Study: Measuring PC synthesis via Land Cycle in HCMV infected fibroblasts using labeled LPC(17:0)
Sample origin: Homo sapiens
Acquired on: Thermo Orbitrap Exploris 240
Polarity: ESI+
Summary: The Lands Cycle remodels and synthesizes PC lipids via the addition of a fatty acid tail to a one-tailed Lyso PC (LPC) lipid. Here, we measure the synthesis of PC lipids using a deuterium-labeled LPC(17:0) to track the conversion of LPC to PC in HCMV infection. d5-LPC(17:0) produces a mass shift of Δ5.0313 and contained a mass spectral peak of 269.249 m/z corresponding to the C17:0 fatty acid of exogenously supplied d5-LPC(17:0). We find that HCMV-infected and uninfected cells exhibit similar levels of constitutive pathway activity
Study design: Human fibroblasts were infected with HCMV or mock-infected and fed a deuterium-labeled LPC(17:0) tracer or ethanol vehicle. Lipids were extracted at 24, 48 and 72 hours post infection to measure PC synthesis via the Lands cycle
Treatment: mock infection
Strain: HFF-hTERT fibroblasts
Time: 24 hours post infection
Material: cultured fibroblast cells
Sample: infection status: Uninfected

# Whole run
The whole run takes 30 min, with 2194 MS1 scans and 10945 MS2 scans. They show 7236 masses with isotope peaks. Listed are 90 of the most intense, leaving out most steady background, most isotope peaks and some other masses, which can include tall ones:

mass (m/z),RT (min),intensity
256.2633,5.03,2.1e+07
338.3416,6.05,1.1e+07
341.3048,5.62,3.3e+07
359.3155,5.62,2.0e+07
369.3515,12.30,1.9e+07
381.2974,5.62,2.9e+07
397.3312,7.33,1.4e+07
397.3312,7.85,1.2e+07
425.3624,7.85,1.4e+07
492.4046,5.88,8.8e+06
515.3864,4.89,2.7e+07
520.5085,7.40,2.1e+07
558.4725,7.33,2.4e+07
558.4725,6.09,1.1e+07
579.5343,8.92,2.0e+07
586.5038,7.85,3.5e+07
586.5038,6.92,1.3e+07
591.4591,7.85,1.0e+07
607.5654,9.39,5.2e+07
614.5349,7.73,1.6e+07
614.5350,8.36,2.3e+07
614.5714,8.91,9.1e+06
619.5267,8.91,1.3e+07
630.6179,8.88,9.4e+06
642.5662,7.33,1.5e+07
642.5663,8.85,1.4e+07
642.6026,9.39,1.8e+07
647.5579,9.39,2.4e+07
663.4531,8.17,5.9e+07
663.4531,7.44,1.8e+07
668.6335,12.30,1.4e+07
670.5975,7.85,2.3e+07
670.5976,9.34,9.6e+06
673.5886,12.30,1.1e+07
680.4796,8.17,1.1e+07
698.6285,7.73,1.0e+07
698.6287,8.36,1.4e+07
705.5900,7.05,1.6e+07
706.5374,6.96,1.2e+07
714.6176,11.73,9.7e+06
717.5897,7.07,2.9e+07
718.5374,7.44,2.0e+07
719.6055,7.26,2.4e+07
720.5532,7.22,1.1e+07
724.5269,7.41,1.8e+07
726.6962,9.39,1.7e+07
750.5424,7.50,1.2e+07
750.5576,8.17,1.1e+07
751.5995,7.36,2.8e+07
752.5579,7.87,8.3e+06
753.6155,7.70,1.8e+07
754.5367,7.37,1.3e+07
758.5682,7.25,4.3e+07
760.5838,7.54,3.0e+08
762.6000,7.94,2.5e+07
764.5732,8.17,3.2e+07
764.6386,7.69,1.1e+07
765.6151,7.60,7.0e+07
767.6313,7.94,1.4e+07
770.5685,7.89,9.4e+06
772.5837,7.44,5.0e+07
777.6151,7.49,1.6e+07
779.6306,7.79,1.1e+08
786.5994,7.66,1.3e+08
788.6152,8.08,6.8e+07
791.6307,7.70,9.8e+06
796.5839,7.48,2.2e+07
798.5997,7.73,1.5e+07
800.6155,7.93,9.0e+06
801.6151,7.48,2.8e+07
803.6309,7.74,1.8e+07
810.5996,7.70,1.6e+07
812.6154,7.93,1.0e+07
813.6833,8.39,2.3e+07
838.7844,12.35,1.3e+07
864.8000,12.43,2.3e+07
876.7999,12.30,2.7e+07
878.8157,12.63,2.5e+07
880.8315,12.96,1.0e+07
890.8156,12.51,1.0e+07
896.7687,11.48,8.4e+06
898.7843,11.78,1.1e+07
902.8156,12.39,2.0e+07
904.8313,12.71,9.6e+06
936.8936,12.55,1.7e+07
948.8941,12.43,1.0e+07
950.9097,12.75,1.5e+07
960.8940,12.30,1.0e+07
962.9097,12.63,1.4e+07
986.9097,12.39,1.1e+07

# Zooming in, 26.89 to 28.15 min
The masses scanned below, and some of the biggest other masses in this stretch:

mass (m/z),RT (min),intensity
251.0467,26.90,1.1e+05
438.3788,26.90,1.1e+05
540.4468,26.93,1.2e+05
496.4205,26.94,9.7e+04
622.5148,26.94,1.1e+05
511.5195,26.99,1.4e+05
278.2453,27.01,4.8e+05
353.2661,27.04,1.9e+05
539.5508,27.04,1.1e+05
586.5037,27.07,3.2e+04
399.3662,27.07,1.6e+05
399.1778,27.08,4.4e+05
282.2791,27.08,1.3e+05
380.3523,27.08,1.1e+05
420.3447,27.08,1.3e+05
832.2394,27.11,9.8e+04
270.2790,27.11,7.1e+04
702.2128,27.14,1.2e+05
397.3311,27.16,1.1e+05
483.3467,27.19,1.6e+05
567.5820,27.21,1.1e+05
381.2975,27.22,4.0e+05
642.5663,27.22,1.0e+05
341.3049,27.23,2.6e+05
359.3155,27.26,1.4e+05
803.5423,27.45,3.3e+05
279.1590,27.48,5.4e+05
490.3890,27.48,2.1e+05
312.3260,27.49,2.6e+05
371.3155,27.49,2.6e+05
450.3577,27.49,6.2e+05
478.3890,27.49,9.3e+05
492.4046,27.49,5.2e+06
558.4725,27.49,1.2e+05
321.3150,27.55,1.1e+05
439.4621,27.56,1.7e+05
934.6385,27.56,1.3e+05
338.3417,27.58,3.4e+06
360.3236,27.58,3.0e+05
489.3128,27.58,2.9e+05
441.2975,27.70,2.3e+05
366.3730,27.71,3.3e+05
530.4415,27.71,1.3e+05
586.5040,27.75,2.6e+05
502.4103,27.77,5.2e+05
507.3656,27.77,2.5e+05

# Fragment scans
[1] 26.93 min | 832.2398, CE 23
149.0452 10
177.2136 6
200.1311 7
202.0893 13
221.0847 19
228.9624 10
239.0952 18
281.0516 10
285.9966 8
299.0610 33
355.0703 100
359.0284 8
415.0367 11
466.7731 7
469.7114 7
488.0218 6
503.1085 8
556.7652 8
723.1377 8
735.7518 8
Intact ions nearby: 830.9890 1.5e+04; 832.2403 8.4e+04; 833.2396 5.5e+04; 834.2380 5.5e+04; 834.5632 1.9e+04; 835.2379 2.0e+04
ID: Reads as siloxane background ion.

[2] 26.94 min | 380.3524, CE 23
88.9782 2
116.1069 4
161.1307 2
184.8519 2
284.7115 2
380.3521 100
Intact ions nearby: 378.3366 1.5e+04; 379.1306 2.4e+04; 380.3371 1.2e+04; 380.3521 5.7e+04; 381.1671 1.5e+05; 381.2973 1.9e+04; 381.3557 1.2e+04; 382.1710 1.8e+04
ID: Tentative composition C24H46NO2+.

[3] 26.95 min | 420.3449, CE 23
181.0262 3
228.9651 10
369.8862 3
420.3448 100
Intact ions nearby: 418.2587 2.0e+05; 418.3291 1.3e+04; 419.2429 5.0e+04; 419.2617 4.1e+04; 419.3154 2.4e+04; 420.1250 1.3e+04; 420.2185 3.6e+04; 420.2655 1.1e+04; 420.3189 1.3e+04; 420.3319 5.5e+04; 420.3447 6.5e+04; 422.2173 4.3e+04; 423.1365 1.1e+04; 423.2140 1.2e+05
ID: The ion is C24H47NNaO3+. Another ion of the same compound would help confirm this. The spectrum may be mixed.

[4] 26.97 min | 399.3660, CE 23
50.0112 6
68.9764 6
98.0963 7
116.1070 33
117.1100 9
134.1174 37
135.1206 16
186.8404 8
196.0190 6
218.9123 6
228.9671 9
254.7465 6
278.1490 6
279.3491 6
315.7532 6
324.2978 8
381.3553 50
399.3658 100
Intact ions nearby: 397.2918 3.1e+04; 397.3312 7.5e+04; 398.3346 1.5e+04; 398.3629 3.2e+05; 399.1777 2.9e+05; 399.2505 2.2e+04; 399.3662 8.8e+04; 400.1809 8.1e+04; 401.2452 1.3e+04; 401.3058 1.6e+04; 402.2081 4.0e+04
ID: The ion is C24H48NO3+. The selected precursor is its M+1 isotope peak. The spectrum may be mixed.

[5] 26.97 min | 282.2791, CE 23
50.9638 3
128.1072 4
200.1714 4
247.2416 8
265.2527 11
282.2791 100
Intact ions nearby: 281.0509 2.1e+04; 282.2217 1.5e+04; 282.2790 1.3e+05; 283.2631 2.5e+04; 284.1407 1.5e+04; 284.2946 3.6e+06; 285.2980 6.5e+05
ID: The ion is C18H36NO+. Class: Fatty Acyls. May be an in-source fragment.
Annotated peaks: 282.2791 = precursor | 265.2527 = C18H33O+ (loss of NH3) | 247.2416 = C18H31+ (loss of H2O + NH3) | 128.1072 = C7H14NO+

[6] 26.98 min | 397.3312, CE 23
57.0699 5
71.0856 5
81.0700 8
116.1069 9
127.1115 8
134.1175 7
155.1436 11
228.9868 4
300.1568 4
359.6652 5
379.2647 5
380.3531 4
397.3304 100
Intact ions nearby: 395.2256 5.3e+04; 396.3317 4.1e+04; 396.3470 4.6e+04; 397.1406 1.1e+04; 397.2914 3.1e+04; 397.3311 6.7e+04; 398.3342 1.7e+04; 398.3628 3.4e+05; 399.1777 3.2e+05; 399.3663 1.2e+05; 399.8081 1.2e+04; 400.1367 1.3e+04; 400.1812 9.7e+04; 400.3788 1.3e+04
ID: Tentative composition C24H45O4+.

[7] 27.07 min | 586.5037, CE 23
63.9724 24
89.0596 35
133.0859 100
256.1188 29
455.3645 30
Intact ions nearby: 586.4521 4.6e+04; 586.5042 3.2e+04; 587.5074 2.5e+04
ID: Tentative composition C34H68NO6+. The spectrum may be mixed.

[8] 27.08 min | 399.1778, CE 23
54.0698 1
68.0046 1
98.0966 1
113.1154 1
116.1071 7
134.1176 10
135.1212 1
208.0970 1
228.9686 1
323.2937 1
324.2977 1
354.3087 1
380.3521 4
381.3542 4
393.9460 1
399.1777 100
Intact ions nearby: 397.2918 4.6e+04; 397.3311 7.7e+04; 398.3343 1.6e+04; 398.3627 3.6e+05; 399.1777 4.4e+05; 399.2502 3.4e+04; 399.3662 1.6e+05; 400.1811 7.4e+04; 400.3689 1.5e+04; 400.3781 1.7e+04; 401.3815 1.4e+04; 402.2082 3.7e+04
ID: No confident formula. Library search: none.

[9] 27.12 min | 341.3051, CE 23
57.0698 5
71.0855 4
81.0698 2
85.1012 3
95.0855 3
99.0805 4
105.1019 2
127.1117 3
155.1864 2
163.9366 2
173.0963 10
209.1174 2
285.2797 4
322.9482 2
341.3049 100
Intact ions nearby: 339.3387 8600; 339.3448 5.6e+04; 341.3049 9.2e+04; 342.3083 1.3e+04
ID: The ion is C21H41O3+.
Annotated peaks: 341.3049 = precursor | 127.1117 = C8H15O+ | 99.0805 = C6H11O+ | 95.0855 = C7H11+ | 85.1012 = C6H13+ | 81.0698 = C6H9+ | 71.0855 = C5H11+ | 57.0698 = C4H9+

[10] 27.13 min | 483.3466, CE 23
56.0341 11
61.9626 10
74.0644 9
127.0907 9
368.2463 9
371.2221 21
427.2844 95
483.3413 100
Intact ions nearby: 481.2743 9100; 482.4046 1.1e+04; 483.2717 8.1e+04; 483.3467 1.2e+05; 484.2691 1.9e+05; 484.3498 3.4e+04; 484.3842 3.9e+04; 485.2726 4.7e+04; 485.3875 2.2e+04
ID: Tentative composition C31H47O4+. This scan alone may not settle the call.
Annotated peaks: 483.3413 = precursor | 427.2844 = C27H39O4+ (loss of C4H8) | 371.2221 = C23H31O4+

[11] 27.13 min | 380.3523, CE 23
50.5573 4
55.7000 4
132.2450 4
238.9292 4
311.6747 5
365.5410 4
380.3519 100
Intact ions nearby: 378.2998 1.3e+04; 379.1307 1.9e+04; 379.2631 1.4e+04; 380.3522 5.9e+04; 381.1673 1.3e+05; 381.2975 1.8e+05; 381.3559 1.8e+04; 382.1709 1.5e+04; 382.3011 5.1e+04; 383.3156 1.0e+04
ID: Tentative composition C24H46NO2+. This scan alone may not settle the call.

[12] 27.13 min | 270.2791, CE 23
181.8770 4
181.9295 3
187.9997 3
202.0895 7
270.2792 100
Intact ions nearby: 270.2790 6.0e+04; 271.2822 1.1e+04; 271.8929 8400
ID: Tentative composition C17H36NO+.

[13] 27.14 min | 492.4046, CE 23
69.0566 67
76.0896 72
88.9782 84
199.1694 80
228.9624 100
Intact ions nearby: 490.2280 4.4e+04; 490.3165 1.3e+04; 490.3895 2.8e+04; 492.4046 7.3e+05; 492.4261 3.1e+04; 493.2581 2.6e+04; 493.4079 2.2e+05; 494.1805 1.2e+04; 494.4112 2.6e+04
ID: Tentative composition C30H54NO4+. This scan alone may not settle the call. Some main peaks are unassigned, so the spectrum may be mixed.

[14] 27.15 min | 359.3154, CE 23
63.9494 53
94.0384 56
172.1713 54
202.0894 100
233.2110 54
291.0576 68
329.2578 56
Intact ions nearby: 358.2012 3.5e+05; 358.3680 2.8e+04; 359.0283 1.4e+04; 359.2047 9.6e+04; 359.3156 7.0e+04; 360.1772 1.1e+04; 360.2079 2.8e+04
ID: Tentative composition C21H43O4+. Some main peaks are unassigned, so the spectrum may be mixed. The spectrum may be mixed.

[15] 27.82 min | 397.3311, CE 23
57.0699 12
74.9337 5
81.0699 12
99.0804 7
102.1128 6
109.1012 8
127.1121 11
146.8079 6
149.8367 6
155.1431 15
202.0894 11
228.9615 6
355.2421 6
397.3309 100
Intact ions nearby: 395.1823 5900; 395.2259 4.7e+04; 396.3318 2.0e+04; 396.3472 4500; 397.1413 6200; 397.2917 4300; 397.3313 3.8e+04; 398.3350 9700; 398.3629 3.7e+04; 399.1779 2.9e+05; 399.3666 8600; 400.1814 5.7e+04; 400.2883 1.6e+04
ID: Tentative composition C24H45O4+.
Annotated peaks: 397.3309 = precursor | 155.1431 = C10H19O+ | 127.1121 = C8H15O+ | 109.1012 = C8H13+ | 99.0804 = C6H11O+ | 81.0699 = C6H9+ | 57.0699 = C4H9+

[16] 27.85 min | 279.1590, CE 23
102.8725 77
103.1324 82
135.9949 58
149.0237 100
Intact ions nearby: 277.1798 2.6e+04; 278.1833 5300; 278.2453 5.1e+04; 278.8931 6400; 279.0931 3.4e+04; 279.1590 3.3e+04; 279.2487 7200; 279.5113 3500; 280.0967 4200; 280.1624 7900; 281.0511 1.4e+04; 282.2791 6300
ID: Ion C16H23O4+, likely [M+H]+ of C16H22O4; structure open. The spectrum may be mixed.

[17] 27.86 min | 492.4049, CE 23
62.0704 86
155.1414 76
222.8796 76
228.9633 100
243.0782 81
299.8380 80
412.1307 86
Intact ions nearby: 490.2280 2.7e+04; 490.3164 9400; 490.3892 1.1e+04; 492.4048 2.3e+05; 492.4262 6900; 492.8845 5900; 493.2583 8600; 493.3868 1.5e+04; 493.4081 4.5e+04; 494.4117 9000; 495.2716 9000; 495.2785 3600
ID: Tentative composition C30H54NO4+. This scan alone may not settle the call. Some main peaks are unassigned, so the spectrum may be mixed.

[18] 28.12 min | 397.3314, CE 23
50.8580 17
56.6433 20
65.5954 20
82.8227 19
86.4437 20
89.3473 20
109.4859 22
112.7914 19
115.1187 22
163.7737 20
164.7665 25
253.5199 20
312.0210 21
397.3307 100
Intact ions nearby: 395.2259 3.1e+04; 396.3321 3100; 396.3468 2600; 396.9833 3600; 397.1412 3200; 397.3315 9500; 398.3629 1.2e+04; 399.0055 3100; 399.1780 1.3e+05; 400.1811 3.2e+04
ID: Tentative composition C24H45O4+. This scan alone may not settle the call. Some main peaks are unassigned, so the spectrum may be mixed.

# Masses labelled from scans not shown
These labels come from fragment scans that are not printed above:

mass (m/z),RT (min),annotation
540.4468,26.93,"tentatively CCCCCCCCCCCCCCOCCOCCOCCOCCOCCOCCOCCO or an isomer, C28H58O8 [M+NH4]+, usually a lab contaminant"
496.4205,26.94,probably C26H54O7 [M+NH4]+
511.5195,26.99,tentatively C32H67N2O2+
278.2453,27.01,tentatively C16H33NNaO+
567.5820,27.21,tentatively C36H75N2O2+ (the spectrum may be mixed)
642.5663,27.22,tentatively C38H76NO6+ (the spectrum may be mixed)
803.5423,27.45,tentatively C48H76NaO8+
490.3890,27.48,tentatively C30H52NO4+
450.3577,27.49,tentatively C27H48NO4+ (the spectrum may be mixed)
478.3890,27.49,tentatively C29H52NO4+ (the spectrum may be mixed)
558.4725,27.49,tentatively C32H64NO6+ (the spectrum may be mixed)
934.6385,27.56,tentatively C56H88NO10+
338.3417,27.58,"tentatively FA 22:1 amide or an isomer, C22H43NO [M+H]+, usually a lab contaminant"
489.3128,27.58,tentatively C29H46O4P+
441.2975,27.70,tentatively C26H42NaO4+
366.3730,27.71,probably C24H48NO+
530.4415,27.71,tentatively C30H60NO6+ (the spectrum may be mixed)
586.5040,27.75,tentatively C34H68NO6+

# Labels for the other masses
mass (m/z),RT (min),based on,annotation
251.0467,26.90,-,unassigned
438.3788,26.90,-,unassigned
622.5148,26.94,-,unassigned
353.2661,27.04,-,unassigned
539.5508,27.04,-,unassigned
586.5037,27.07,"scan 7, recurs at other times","tentatively C34H68NO6+ (the spectrum may be mixed) (perhaps background, or a peak's tail)"
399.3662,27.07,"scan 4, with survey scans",probably an isotope peak of 398.3629
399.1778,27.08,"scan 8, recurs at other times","unassigned (perhaps background, or a peak's tail)"
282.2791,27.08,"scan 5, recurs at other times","C18H36NO+ (perhaps background, or a peak's tail)"
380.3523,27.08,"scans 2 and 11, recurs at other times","tentatively C24H46NO2+ (perhaps background, or a peak's tail)"
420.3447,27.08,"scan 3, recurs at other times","probably C24H47NNaO3+ (the spectrum may be mixed) (perhaps background, or a peak's tail)"
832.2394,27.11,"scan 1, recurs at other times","probably a siloxane background ion (perhaps background, or a peak's tail)"
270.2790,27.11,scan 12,tentatively C17H36NO+
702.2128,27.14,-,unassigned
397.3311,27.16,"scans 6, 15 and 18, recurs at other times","tentatively C24H45O4+ (perhaps background, or a peak's tail)"
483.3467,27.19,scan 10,tentatively C31H47O4+
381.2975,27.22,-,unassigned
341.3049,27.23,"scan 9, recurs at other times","C21H41O3+ (perhaps background, or a peak's tail)"
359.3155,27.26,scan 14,tentatively C21H43O4+ (the spectrum may be mixed)
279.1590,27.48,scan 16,probably C16H22O4 [M+H]+ (the spectrum may be mixed)
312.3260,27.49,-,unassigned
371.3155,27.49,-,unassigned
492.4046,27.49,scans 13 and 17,tentatively C30H54NO4+ (the spectrum may be mixed)
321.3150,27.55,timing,"probably [M+H-NH3]+ of the molecule that gives 338.3417 (tentatively FA 22:1 amide or an isomer), usually a lab contaminant"
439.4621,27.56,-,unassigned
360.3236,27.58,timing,"probably [M+Na]+ of the molecule that gives 338.3417 (tentatively FA 22:1 amide or an isomer), usually a lab contaminant"
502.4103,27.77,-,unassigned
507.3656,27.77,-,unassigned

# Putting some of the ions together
- At 27.58 min, 3 masses probably come from one molecule, tentatively FA 22:1 amide or an isomer (C22H43NO), usually a lab contaminant: 338.3417 [M+H]+, 360.3236 [M+Na]+ and 321.3150 [M+H-NH3]+.